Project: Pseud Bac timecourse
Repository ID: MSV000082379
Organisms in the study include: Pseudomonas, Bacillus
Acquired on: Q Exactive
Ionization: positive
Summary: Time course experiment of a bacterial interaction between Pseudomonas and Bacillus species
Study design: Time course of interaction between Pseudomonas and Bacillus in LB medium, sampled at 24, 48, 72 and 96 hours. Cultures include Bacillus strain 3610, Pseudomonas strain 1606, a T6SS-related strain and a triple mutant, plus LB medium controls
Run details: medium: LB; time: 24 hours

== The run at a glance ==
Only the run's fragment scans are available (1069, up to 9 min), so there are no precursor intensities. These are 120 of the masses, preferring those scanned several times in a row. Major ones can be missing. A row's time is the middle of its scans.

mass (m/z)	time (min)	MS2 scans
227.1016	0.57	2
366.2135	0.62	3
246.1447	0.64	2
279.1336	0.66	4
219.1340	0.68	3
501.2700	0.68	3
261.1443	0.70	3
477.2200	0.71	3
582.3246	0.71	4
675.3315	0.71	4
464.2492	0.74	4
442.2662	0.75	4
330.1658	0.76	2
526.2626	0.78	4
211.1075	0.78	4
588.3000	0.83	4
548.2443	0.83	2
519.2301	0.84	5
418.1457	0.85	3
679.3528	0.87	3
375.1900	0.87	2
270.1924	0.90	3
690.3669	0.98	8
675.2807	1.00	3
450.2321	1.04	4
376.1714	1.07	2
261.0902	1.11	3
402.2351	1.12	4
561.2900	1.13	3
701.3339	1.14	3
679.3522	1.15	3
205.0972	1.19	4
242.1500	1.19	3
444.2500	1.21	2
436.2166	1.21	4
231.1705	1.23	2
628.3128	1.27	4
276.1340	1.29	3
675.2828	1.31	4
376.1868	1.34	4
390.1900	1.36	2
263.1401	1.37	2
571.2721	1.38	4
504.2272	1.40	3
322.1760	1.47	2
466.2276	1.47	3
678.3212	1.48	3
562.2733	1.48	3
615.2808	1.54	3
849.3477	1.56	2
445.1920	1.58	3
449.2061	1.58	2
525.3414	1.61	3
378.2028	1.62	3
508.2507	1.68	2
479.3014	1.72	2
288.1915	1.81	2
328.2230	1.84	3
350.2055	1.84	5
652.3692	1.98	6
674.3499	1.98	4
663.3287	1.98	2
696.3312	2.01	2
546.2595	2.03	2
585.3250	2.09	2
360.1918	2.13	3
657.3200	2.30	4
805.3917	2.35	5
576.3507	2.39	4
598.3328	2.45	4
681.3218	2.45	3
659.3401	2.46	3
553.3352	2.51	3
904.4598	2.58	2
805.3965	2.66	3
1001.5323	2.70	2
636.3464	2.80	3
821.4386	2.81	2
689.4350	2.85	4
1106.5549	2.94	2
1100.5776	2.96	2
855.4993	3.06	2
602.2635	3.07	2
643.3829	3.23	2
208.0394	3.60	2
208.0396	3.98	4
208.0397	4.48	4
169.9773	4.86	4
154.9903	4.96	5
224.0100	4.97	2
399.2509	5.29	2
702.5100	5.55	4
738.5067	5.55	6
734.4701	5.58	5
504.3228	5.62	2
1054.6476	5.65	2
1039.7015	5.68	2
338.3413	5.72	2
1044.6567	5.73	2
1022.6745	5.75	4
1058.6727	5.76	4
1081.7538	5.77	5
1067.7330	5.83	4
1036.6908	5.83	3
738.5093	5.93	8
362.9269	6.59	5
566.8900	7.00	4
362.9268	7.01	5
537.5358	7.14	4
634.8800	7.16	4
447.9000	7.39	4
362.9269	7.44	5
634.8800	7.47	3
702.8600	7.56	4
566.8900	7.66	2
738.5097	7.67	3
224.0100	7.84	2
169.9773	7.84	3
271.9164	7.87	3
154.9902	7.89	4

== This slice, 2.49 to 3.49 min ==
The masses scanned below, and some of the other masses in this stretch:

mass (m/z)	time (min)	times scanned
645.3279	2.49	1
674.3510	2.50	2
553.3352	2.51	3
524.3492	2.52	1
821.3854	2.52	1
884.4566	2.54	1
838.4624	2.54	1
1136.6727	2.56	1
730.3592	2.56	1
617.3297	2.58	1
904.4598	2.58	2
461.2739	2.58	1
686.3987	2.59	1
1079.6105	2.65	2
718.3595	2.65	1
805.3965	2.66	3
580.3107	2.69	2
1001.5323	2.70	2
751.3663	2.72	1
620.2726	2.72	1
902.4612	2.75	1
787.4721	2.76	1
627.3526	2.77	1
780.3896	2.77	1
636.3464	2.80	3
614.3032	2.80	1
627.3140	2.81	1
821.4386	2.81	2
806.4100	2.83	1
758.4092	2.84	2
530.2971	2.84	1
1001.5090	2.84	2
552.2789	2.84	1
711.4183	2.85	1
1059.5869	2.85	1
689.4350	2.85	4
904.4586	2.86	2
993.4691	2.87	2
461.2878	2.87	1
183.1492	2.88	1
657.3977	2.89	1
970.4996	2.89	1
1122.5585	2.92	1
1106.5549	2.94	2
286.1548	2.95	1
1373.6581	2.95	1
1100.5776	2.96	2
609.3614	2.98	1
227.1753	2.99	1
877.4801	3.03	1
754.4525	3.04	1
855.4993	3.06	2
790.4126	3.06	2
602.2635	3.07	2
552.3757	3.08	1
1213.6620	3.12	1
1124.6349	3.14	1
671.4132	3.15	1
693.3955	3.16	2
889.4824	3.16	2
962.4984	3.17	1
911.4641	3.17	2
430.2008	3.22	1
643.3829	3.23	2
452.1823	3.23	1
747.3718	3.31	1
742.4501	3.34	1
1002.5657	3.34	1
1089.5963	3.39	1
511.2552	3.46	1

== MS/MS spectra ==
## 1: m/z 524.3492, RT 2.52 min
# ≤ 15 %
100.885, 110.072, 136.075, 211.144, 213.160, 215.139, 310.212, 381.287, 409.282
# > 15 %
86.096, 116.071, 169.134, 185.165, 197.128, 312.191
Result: Ranked ion formulas (unconfirmed): C31H46N3O4+, score 0.14. Fragments with one fitting formula: 169.134 C9H17N2O+, 116.071 C5H10NO2+, 86.096 C5H12N+. Commonly read as 86.096 (leucine or isoleucine immonium), though other structures fit.

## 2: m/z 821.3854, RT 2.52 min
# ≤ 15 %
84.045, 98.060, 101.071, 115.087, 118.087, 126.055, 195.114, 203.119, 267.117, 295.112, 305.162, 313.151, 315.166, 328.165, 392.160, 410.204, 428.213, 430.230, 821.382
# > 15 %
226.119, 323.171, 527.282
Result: Fragments with one fitting formula: 126.055 C6H8NO2+, 118.087 C5H12NO2+, 115.087 C5H11N2O+, 101.071 C4H9N2O+, 98.060 C5H8NO+, 84.045 C4H6NO+.

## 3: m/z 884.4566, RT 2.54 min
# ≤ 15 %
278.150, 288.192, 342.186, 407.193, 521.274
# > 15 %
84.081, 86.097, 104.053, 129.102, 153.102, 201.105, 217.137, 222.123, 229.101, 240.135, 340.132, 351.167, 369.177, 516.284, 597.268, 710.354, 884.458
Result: Fragments with one fitting formula: 153.102 C8H13N2O+, 129.102 C6H13N2O+, 86.097 C5H12N+, 84.081 C5H10N+. Commonly read as 86.097 (leucine or isoleucine immonium), 84.081 (lysine or pipecolate immonium), though other structures fit.

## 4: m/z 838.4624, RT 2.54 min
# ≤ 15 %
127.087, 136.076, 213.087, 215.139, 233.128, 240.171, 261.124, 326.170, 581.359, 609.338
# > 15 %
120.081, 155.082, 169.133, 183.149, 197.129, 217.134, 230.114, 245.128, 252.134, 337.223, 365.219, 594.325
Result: Fragments with one fitting formula: 169.133 C9H17N2O+, 155.082 C7H11N2O2+, 136.076 C8H10NO+, 127.087 C6H11N2O+, 120.081 C8H10N+. Commonly read as 120.081 (phenylalanine immonium), though other structures fit.

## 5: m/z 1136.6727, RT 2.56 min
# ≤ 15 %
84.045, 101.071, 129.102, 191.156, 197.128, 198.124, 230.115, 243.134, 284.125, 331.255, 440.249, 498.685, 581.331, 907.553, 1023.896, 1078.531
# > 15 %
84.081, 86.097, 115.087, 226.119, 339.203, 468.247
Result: Fragments with one fitting formula: 129.102 C6H13N2O+, 115.087 C5H11N2O+, 101.071 C4H9N2O+, 86.097 C5H12N+, 84.081 C5H10N+. Commonly read as 86.097 (leucine or isoleucine immonium), 84.081 (lysine or pipecolate immonium), though other structures fit.

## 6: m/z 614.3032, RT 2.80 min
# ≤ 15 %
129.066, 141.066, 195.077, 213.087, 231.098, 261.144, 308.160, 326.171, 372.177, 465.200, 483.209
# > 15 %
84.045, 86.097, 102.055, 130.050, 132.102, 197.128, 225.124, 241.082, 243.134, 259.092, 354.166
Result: Likely formula C27H43N5O11 ([M+H]+, ion C27H44N5O11+).
Chance of each structure for C27H43N5O11 [M+H]+:
CC(C)CC(NC(=O)C(CCC(=O)O)NC(=O)C(CCC(=O)O)NC(=O)C(CC(C)C)NC(=O)C1CCC(=O)N1)C(=O)O (in silico), p=0.11
CCC(C)C(NC(=O)C(CCC(=O)O)NC(=O)C(CCC(=O)O)NC(=O)C(NC(=O)C1CCC(=O)N1)C(C)CC)C(=O)O (in silico), p=0.05
something else, p=0.84
Peaks:
84.045: C4H6NO+
86.097: C5H12N+
102.055: C4H8NO2+
129.066: C5H9N2O2+
130.050: C5H8NO3+
132.102: C6H14NO2+
141.066: C6H9N2O2+
195.077: C9H11N2O3+
197.128: C10H17N2O2+
213.087: C9H13N2O4+
225.124: C11H17N2O3+
231.098: C9H15N2O5+
241.082: C10H13N2O5+
243.134: C11H19N2O4+
259.092: C10H15N2O6+
261.144: C11H21N2O5+
308.160: C15H22N3O4+
326.171: C15H24N3O5+
354.166: C16H24N3O6+
372.177: C16H26N3O7+
483.209: C21H31N4O9+

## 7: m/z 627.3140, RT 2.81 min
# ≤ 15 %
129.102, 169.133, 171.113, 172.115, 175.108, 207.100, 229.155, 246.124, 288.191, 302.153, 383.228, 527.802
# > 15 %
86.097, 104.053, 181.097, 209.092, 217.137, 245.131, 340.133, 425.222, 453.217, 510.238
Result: Likely formula C28H46N6O8S ([M+H]+, ion C28H47N6O8S+).
Peaks:
86.097: C5H12N+
104.053: C4H10NS+
129.102: C6H13N2O+
169.133: C9H17N2O+
171.113: C8H15N2O2+
172.115: C9H18NS+
175.108: C7H15N2O3+
181.097: C9H13N2O2+
209.092: C10H13N2O3+
217.137: C10H21N2OS+
229.155: C11H21N2O3+
245.131: C11H21N2O2S+
246.124: C13H16N3O2+
288.191: C13H26N3O4+
383.228: C18H31N4O5+
453.217: C21H33N4O5S+
510.238: C23H36N5O6S+

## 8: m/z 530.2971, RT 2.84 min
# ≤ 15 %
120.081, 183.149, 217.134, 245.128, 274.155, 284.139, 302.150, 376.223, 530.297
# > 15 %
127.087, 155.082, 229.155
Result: Likely formula C27H39N5O6 ([M+H]+, ion C27H40N5O6+). Likely class: Polypeptides.
Chance of each structure for C27H39N5O6 [M+H]+:
CCC(C)C(NC(=O)C1CCCN1C(=O)C(Cc1ccccc1)NC(=O)C1CCCN1C(=O)CN)C(=O)O, p=0.49
CC(C)CC(NC(=O)C1CCCN1C(=O)C(Cc1ccccc1)NC(=O)C1CCCN1C(=O)CN)C(=O)O, p=0.21
something else, p=0.30
Peaks:
120.081: C8H10N+
127.087: C6H11N2O+
155.082: C7H11N2O2+
229.155: C11H21N2O3+
302.150: C16H20N3O3+
376.223: C20H30N3O4+
530.297: precursor

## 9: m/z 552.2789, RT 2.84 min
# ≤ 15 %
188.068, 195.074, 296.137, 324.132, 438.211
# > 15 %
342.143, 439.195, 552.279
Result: Comes out with scan 8, and the two masses fit one molecule, C27H39N5O6, as [M+H]+ there and [M+Na]+ here. [M+Na]+ of C27H39N5O6; a weak lead is CC(C)CC(NC(=O)C1CCCN1C(=O)C(Cc1ccccc1)NC(=O)C1CCCN1C(=O)CN)C(=O)O or something close to it.
Peaks:
195.074: C7H12N2NaO3+
324.132: C16H19N3NaO3+
342.143: C16H21N3NaO4+
438.211: C21H29N5NaO4+
439.195: C21H28N4NaO5+
552.279: precursor

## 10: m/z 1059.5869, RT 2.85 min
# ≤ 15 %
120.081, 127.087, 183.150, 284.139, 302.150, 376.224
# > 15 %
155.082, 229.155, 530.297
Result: Comes out with scan 9, and together they fit one molecule, C27H39N5O6, as [M+Na]+ there and [2M+H]+ here. That would make the ion C54H79N10O12+.
Peaks:
120.081: C8H10N+
127.087: C6H11N2O+
155.082: C7H11N2O2+
229.155: C11H21N2O3+
302.150: C16H20N3O3+

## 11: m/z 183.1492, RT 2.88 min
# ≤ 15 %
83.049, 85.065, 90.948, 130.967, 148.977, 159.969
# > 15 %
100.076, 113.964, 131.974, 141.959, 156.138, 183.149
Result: Likely formula C10H18N2O ([M+H]+, ion C10H19N2O+).
Peaks:
83.049: C5H7O+
85.065: C5H9O+ (loss of C5H10N2)
100.076: C5H10NO+ (loss of C5H9N)
156.138: C9H18NO+ (loss of HCN)
183.149: precursor

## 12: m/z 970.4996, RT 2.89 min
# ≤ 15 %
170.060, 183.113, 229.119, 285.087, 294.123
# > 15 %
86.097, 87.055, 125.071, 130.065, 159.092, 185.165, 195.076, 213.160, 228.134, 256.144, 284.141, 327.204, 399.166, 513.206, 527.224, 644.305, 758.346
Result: Likely formula C45H67N11O13 ([M+H]+, ion C45H68N11O13+).
Peaks:
86.097: C5H12N+
87.055: C3H7N2O+
125.071: C6H9N2O+
130.065: C9H8N+
159.092: C10H11N2+
170.060: C11H8NO+
183.113: C9H15N2O2+
185.165: C10H21N2O+
195.076: C9H11N2O3+
213.160: C11H21N2O2+
228.134: C10H18N3O3+
256.144: C15H18N3O+
285.087: C15H13N2O4+
294.123: C17H16N3O2+

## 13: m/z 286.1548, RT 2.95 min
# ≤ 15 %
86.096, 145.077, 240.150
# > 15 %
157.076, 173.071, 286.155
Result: Likely formula C16H19N3O2 ([M+H]+, ion C16H20N3O2+).
Peaks:
86.096: C5H12N+
145.077: C9H9N2+
157.076: C10H9N2+
173.071: C10H9N2O+
240.150: C15H18N3+ (loss of CH2O2)
286.155: precursor

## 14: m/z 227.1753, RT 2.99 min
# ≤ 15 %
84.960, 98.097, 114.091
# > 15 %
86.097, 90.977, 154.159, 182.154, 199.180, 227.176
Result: Likely formula C12H22N2O2 ([M+H]+, ion C12H23N2O2+). Likely class: Carboxylic acids and derivatives.
Chance of each structure for C12H22N2O2 [M+H]+:
Cyclo(L-leucyl-leucyl), CC(C)CC1NC(=O)C(CC(C)C)NC1=O, p=0.51
Cyclo-(Leu-Ile), CCC(C)C1N=C(O)C(CC(C)C)N=C1O, p=0.04
something else, p=0.45
Peaks:
86.097: C5H12N+
114.091: C6H12NO+
154.159: C10H20N+ (loss of C2H3NO2)
182.154: C11H20NO+ (loss of CH3NO)
199.180: C11H23N2O+ (loss of CO)
227.176: precursor

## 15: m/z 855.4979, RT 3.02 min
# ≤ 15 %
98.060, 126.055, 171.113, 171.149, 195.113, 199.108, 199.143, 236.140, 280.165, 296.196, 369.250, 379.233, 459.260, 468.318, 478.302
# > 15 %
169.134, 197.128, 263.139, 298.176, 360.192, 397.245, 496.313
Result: [M+H]+ of C43H66N8O10; a weak lead is CC(C)C(NC(=O)C(NC(=O)C1CCCN1C(=O)C(N)C(C)O)C(C)C)C(=O)NC(C(=O)N1CCCC1C(=O)N1CCCC1C(=O)NC(Cc1ccccc1)C(=O)O)C(C)C or something close to it. Likely class: Polypeptides.
Peaks:
126.055: C6H8NO2+
169.134: C9H17N2O+
171.113: C8H15N2O2+
171.149: C9H19N2O+
195.113: C10H15N2O2+
197.128: C10H17N2O2+
199.108: C9H15N2O3+
263.139: C14H19N2O3+
280.165: C14H22N3O3+
296.196: C15H26N3O3+
298.176: C14H24N3O4+

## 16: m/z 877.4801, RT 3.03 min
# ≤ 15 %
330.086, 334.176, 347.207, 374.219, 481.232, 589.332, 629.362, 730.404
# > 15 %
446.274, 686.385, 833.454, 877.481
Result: Appears at about the same time as scan 15, and the two masses fit one molecule, C43H66N8O10, as [M+H]+ there and [M+Na]+ here. The ion is then C43H66N8NaO10+.
Chance of each structure for C43H66N8O10 [M+Na]+:
CC(C)C(NC(=O)C(NC(=O)C1CCCN1C(=O)C(N)C(C)O)C(C)C)C(=O)NC(C(=O)N1CCCC1C(=O)N1CCCC1C(=O)NC(Cc1ccccc1)C(=O)O)C(C)C, p=0.48
something else, p=0.52

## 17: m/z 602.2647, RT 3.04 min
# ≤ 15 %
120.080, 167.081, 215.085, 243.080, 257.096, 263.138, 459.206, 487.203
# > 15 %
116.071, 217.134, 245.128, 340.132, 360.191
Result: Likely formula C29H39N5O7S ([M+H]+, ion C29H40N5O7S+).
Chance of each structure for C29H39N5O7S [M+H]+:
CSCCC(NC(=O)C1CCC(=O)N1)C(=O)N1CCCC1C(=O)NC(Cc1ccccc1)C(=O)N1CCCC1C(=O)O (in silico), p=0.22
something else, p=0.78
Peaks:
116.071: C5H10NO2+
120.080: C8H10N+
167.081: C8H11N2O2+
217.134: C13H17N2O+
245.128: C14H17N2O2+
263.138: C14H19N2O3+
340.132: C15H22N3O4S+
459.206: C23H31N4O4S+

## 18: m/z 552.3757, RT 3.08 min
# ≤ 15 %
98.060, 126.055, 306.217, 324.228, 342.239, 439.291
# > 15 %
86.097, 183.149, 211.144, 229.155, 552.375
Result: Likely formula C28H49N5O6 ([M+H]+, ion C28H50N5O6+). Likely class: Carboxylic acids and derivatives.
Chance of each structure for C28H49N5O6 [M+H]+:
CC(C)CC(N)C(=O)N1CCCC1C(=O)NC(CC(C)C)C(=O)N1CCCC1C(=O)NC(CC(C)C)C(=O)O, p=0.33
CCC(C)C(N)C(=O)N1CCCC1C(=O)NC(C(=O)N1CCCC1C(=O)NC(C(=O)O)C(C)CC)C(C)CC (in silico), p=0.10
something else, p=0.57
Peaks:
86.097: C5H12N+
183.149: C10H19N2O+
211.144: C11H19N2O2+
229.155: C11H21N2O3+
324.228: C17H30N3O3+
342.239: C17H32N3O4+
552.375: precursor

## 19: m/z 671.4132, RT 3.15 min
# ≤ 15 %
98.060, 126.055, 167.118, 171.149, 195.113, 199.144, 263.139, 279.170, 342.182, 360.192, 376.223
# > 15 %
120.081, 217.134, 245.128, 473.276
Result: Likely formula C35H54N6O7 ([M+H]+, ion C35H55N6O7+). Likely class: Polypeptides.
Chance of each structure for C35H54N6O7 [M+H]+:
CC(C)CC(NC(=O)C(Cc1ccccc1)NC(=O)C1CCCN1C(=O)C1CCCN1C(=O)C(NC(=O)C(N)C(C)C)C(C)C)C(=O)O, p=0.47
CCC(C)C(NC(=O)C(Cc1ccccc1)NC(=O)C1CCCN1C(=O)C1CCCN1C(=O)C(NC(=O)C(N)C(C)C)C(C)C)C(=O)O (in silico), p=0.03
something else, p=0.50
Peaks:
98.060: C5H8NO+
120.081: C8H10N+
126.055: C6H8NO2+
171.149: C9H19N2O+
195.113: C10H15N2O2+
217.134: C13H17N2O+
245.128: C14H17N2O2+
263.139: C14H19N2O3+
279.170: C15H23N2O3+
342.182: C19H24N3O3+
360.192: C19H26N3O4+
376.223: C20H30N3O4+
473.276: C25H37N4O5+

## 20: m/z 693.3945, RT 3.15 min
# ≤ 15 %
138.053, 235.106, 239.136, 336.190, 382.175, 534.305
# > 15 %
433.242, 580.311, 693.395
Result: Appears at about the same time as scan 19, and together they fit one molecule, C35H54N6O7, as [M+H]+ there and [M+Na]+ here. The ion is then C35H54N6NaO7+.
Chance of each structure for C35H54N6O7 [M+Na]+:
CC(C)CC(NC(=O)C(Cc1ccccc1)NC(=O)C1CCCN1C(=O)C1CCCN1C(=O)C(NC(=O)C(N)C(C)C)C(C)C)C(=O)O, p=0.45
CCC(C)C(NC(=O)C(Cc1ccccc1)NC(=O)C1CCCN1C(=O)C1CCCN1C(=O)C(NC(=O)C(N)C(C)C)C(C)C)C(=O)O (in silico), p=0.05
something else, p=0.50
Peaks:
138.053: C5H9NNaO2+
336.190: C15H27N3NaO4+
534.305: C28H41N5NaO4+
693.395: precursor

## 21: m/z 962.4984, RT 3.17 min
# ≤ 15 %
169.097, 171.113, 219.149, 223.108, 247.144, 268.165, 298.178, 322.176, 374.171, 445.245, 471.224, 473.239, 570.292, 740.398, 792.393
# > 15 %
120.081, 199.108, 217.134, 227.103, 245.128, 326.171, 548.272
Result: Likely formula C48H67N9O12 ([M+H]+, ion C48H68N9O12+).
Chance of each structure for C48H67N9O12 [M+H]+:
CC(NC(=O)C(N)C(C)C)C(=O)N1CCCC1C(=O)NC(Cc1ccccc1)C(=O)N1CCCC1C(=O)NC(CCC(=O)O)C(=O)NC(C(=O)NC(Cc1ccccc1)C(=O)NCC(=O)O)C(C)C (in silico), p=0.11
something else, p=0.89
Peaks:
120.081: C8H10N+
171.113: C8H15N2O2+
199.108: C9H15N2O3+
217.134: C13H17N2O+
219.149: C13H19N2O+
223.108: C11H15N2O3+
227.103: C10H15N2O4+
245.128: C14H17N2O2+
247.144: C14H19N2O2+
268.165: C13H22N3O3+
298.178: C15H20N7+
326.171: C15H24N3O5+
374.171: C19H24N3O5+

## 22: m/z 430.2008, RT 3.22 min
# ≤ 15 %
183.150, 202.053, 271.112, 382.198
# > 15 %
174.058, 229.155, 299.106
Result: Likely formula C19H31N3O6S ([M+H]+, ion C19H32N3O6S+). Likely class: Carboxylic acids and derivatives.
Peaks:
174.058: C7H12NO2S+
183.150: C10H19N2O+
202.053: C8H12NO3S+
229.155: C11H21N2O3+
271.112: C12H19N2O3S+
299.106: C13H19N2O4S+

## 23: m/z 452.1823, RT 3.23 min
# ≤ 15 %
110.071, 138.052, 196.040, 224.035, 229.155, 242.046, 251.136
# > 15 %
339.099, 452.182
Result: Comes out with scan 22, and the two masses fit one molecule, C19H31N3O6S, as [M+H]+ there and [M+Na]+ here. So this ion is probably C19H31N3NaO6S+.
Peaks:
110.071: C5H8N3+
138.052: C5H9NNaO2+
229.155: C11H21N2O3+
242.046: C8H13NNaO4S+
251.136: C11H20N2NaO3+
339.099: C13H20N2NaO5S+
452.182: precursor

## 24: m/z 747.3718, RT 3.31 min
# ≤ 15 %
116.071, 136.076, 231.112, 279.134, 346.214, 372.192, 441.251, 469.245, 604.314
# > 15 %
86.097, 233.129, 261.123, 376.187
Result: Likely formula C39H50N6O9 ([M+H]+, ion C39H51N6O9+). Likely class: Polypeptides.
Chance of each structure for C39H50N6O9 [M+H]+:
CC(C)CC(NC(=O)C(Cc1ccccc1)NC(=O)C1CCC(=O)N1)C(=O)N1CCCC1C(=O)NC(Cc1ccc(O)cc1)C(=O)N1CCCC1C(=O)O (in silico), p=0.18
something else, p=0.82
Peaks:
86.097: C5H12N+
116.071: C5H10NO2+
136.076: C8H10NO+
233.129: C13H17N2O2+
261.123: C14H17N2O3+
279.134: C14H19N2O4+
372.192: C20H26N3O4+
376.187: C19H26N3O5+

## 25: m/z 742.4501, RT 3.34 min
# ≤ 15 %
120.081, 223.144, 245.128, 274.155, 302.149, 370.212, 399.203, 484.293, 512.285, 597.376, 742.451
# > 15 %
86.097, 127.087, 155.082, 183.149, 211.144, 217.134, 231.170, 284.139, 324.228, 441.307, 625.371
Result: Likely formula C38H59N7O8 ([M+H]+, ion C38H60N7O8+). Likely class: Polypeptides.
Chance of each structure for C38H59N7O8 [M+H]+:
CCC(C)C(NC(=O)C(NC(=O)C1CCCN1C(=O)C(Cc1ccccc1)NC(=O)C1CCCN1C(=O)CN)C(C)CC)C(=O)NC(C(=O)O)C(C)C, p=0.48
CCC(C)C(NC(=O)C1CCCN1C(=O)C(Cc1ccccc1)NC(=O)C1CCCN1C(=O)CN)C(=O)NC(CC(C)C)C(=O)NC(C(=O)O)C(C)C, p=0.12
something else, p=0.40
Peaks:
86.097: C5H12N+
120.081: C8H10N+
127.087: C6H11N2O+
155.082: C7H11N2O2+
183.149: C10H19N2O+
211.144: C11H19N2O2+
217.134: C13H17N2O+
223.144: C12H19N2O2+
231.170: C11H23N2O3+
245.128: C14H17N2O2+
274.155: C15H20N3O2+
284.139: C16H18N3O2+
302.149: C16H20N3O3+
324.228: C17H30N3O3+
370.212: C21H28N3O3+
441.307: C22H41N4O5+
512.285: C27H38N5O5+
597.376: C32H49N6O5+
625.371: C33H49N6O6+
742.451: precursor

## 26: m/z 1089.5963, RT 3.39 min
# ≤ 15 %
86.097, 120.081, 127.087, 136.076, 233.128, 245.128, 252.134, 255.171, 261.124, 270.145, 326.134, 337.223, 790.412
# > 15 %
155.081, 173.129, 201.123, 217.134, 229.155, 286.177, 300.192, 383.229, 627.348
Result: Likely formula C55H80N10O13 ([M+H]+, ion C55H81N10O13+).
Chance of each structure for C55H80N10O13 [M+H]+:
CCC(C)C(NC(=O)C1CCCN1C(=O)CNC(=O)C1CCCN1C(=O)C(Cc1ccccc1)NC(=O)C1CCCN1C(=O)C(Cc1ccc(O)cc1)NC(=O)C(NC(=O)C(CC(C)C)NC(=O)C(N)CO)C(C)C)C(=O)O, p=0.49
something else, p=0.51
Peaks:
86.097: C5H12N+
120.081: C8H10N+
127.087: C6H11N2O+
136.076: C8H10NO+
155.081: C7H11N2O2+
173.129: C8H17N2O2+
201.123: C9H17N2O3+
217.134: C13H17N2O+
229.155: C11H21N2O3+
233.128: C13H17N2O2+
245.128: C14H17N2O2+
261.124: C14H17N2O3+

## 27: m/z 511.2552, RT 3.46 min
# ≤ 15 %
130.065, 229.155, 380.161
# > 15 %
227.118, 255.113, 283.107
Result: Likely formula C27H34N4O6 ([M+H]+, ion C27H35N4O6+).
Peaks:
130.065: C9H8N+
227.118: C14H15N2O+
229.155: C11H21N2O3+
255.113: C15H15N2O2+
283.107: C16H15N2O3+
380.161: C21H22N3O4+

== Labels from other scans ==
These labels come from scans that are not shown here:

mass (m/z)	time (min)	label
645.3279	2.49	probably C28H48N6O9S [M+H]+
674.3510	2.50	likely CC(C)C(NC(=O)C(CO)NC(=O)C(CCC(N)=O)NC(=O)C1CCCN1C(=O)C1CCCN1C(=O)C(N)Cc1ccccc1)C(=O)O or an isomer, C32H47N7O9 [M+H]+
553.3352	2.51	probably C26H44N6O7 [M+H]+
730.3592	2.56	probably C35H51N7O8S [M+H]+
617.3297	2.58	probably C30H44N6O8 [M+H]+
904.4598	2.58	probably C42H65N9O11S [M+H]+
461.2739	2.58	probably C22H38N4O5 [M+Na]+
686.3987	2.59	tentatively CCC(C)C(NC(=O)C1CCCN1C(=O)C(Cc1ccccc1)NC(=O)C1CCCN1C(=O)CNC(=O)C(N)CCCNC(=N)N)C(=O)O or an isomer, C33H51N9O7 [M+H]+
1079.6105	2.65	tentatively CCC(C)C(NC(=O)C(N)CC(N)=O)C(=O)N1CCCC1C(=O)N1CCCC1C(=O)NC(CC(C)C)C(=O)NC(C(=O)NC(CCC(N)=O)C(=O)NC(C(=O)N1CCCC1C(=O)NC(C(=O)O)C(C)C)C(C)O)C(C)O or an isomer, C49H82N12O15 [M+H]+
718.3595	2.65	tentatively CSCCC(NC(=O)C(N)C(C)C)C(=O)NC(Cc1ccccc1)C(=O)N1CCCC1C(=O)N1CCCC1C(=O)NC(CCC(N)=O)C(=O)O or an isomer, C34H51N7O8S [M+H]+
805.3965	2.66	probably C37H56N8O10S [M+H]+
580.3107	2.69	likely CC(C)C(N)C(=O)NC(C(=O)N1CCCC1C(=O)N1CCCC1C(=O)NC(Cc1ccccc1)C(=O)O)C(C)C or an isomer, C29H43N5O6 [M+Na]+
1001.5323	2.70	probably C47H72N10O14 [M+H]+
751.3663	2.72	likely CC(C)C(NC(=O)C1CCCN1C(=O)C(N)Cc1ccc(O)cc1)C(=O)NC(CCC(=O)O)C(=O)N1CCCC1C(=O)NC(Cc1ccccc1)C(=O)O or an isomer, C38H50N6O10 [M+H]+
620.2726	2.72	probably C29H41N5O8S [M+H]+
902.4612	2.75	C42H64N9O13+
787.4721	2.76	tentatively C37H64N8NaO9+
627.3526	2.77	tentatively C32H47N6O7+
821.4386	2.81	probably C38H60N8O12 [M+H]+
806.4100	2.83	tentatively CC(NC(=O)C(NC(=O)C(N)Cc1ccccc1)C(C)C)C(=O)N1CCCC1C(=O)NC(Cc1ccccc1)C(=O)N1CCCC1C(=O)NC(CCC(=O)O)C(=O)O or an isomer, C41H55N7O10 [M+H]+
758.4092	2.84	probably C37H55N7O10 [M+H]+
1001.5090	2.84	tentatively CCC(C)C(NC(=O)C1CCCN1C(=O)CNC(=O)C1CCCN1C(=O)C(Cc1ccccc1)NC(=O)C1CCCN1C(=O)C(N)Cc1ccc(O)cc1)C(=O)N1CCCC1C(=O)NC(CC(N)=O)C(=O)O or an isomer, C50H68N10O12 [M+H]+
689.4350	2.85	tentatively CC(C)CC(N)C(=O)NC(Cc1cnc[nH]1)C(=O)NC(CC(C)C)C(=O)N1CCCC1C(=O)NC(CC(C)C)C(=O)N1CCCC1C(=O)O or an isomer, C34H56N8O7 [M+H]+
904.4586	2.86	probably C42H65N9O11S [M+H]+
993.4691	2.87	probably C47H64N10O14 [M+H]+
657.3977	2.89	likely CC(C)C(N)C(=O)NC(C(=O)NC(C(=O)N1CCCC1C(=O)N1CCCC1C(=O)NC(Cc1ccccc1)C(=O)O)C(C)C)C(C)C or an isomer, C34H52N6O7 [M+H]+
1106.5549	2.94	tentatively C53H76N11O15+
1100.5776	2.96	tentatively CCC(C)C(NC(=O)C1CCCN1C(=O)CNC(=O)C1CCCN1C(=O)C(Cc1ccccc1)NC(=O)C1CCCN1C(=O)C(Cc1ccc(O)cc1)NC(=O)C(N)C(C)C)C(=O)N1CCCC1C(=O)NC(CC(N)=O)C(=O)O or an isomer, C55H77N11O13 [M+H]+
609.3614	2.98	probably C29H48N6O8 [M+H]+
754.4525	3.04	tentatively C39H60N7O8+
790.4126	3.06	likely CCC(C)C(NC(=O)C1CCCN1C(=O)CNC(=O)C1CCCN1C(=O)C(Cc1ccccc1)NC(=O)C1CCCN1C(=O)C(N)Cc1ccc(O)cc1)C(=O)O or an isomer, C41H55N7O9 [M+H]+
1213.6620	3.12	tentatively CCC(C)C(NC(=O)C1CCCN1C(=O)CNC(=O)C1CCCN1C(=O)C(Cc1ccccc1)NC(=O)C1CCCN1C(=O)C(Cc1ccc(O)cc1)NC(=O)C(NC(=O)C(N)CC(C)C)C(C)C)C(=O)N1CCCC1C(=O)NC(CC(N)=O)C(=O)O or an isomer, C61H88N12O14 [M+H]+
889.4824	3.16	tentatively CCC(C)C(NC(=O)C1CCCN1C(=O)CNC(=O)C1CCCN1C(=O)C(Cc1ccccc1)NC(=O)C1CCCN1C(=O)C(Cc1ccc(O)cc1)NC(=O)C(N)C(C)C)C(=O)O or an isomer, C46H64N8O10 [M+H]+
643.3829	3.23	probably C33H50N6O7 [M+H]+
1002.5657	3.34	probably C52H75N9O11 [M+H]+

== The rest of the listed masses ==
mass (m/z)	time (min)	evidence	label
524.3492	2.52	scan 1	unassigned
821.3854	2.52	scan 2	unassigned
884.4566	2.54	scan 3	unassigned
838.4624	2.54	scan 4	unassigned
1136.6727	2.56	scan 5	unassigned
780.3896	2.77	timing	probably [M+Na]+ of the molecule that gives 758.4092 (C37H55N7O10)
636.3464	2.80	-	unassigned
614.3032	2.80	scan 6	probably C27H43N5O11 [M+H]+
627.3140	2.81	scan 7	probably C28H46N6O8S [M+H]+
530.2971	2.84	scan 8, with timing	probably [M+H]+ of the molecule that gives 552.2789 (C27H39N5O6)
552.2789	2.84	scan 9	tentatively CC(C)CC(NC(=O)C1CCCN1C(=O)C(Cc1ccccc1)NC(=O)C1CCCN1C(=O)CN)C(=O)O or an isomer, C27H39N5O6 [M+Na]+
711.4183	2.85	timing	probably [M+Na]+ of the molecule that gives 689.4350 (C34H56N8O7)
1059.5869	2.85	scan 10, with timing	probably [2M+H]+ of the molecule that gives 552.2789 (C27H39N5O6)
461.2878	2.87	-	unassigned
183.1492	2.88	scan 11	probably C10H18N2O [M+H]+
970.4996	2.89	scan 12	probably C45H67N11O13 [M+H]+
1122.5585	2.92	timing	probably [M+Na]+ of the molecule that gives 1100.5776 (C55H77N11O13)
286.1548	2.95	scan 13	probably C16H19N3O2 [M+H]+
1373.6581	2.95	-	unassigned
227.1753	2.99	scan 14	probably C12H22N2O2 [M+H]+
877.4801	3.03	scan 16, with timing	probably [M+Na]+ of the molecule that gives 855.4993 (C43H66N8O10)
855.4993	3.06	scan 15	tentatively CC(C)C(NC(=O)C(NC(=O)C1CCCN1C(=O)C(N)C(C)O)C(C)C)C(=O)NC(C(=O)N1CCCC1C(=O)N1CCCC1C(=O)NC(Cc1ccccc1)C(=O)O)C(C)C or an isomer, C43H66N8O10 [M+H]+
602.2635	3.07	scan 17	probably C29H39N5O7S [M+H]+
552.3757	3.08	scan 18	probably C28H49N5O6 [M+H]+
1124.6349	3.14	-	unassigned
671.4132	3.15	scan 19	probably C35H54N6O7 [M+H]+
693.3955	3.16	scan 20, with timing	probably [M+Na]+ of the molecule that gives 671.4132 (C35H54N6O7)
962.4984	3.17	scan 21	probably C48H67N9O12 [M+H]+
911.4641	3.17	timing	probably [M+Na]+ of the molecule that gives 889.4824 (C46H64N8O10)
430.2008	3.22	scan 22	probably C19H31N3O6S [M+H]+
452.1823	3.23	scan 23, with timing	probably [M+Na]+ of the molecule that gives 430.2008 (C19H31N3O6S)
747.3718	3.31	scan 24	probably C39H50N6O9 [M+H]+
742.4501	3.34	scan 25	probably C38H59N7O8 [M+H]+
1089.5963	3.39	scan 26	probably C55H80N10O13 [M+H]+
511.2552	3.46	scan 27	probably C27H34N4O6 [M+H]+

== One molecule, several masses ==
- At 2.84 min, 2 masses probably come from one molecule, C37H55N7O10: 758.4092 [M+H]+ and 780.3896 [M+Na]+.
- At 2.84 min, 3 masses probably come from one molecule, tentatively CC(C)CC(NC(=O)C1CCCN1C(=O)C(Cc1ccccc1)NC(=O)C1CCCN1C(=O)CN)C(=O)O or an isomer (C27H39N5O6): 552.2789 [M+Na]+, 530.2971 [M+H]+ and 1059.5869 [2M+H]+.
- At 2.85 min, 2 masses probably come from one molecule, tentatively CC(C)CC(N)C(=O)NC(Cc1cnc[nH]1)C(=O)NC(CC(C)C)C(=O)N1CCCC1C(=O)NC(CC(C)C)C(=O)N1CCCC1C(=O)O or an isomer (C34H56N8O7): 689.4350 [M+H]+ and 711.4183 [M+Na]+.
- At 2.96 min, 2 masses probably come from one molecule, tentatively CCC(C)C(NC(=O)C1CCCN1C(=O)CNC(=O)C1CCCN1C(=O)C(Cc1ccccc1)NC(=O)C1CCCN1C(=O)C(Cc1ccc(O)cc1)NC(=O)C(N)C(C)C)C(=O)N1CCCC1C(=O)NC(CC(N)=O)C(=O)O or an isomer (C55H77N11O13): 1100.5776 [M+H]+ and 1122.5585 [M+Na]+.
- At 3.06 min, 2 masses probably come from one molecule, tentatively CC(C)C(NC(=O)C(NC(=O)C1CCCN1C(=O)C(N)C(C)O)C(C)C)C(=O)NC(C(=O)N1CCCC1C(=O)N1CCCC1C(=O)NC(Cc1ccccc1)C(=O)O)C(C)C or an isomer (C43H66N8O10): 855.4993 [M+H]+ and 877.4801 [M+Na]+.
- At 3.15 min, 2 masses probably come from one molecule, C35H54N6O7: 671.4132 [M+H]+ and 693.3955 [M+Na]+.
- At 3.16 min, 2 masses probably come from one molecule, tentatively CCC(C)C(NC(=O)C1CCCN1C(=O)CNC(=O)C1CCCN1C(=O)C(Cc1ccccc1)NC(=O)C1CCCN1C(=O)C(Cc1ccc(O)cc1)NC(=O)C(N)C(C)C)C(=O)O or an isomer (C46H64N8O10): 889.4824 [M+H]+ and 911.4641 [M+Na]+.
- At 3.22 min, 2 masses probably come from one molecule, C19H31N3O6S: 430.2008 [M+H]+ and 452.1823 [M+Na]+.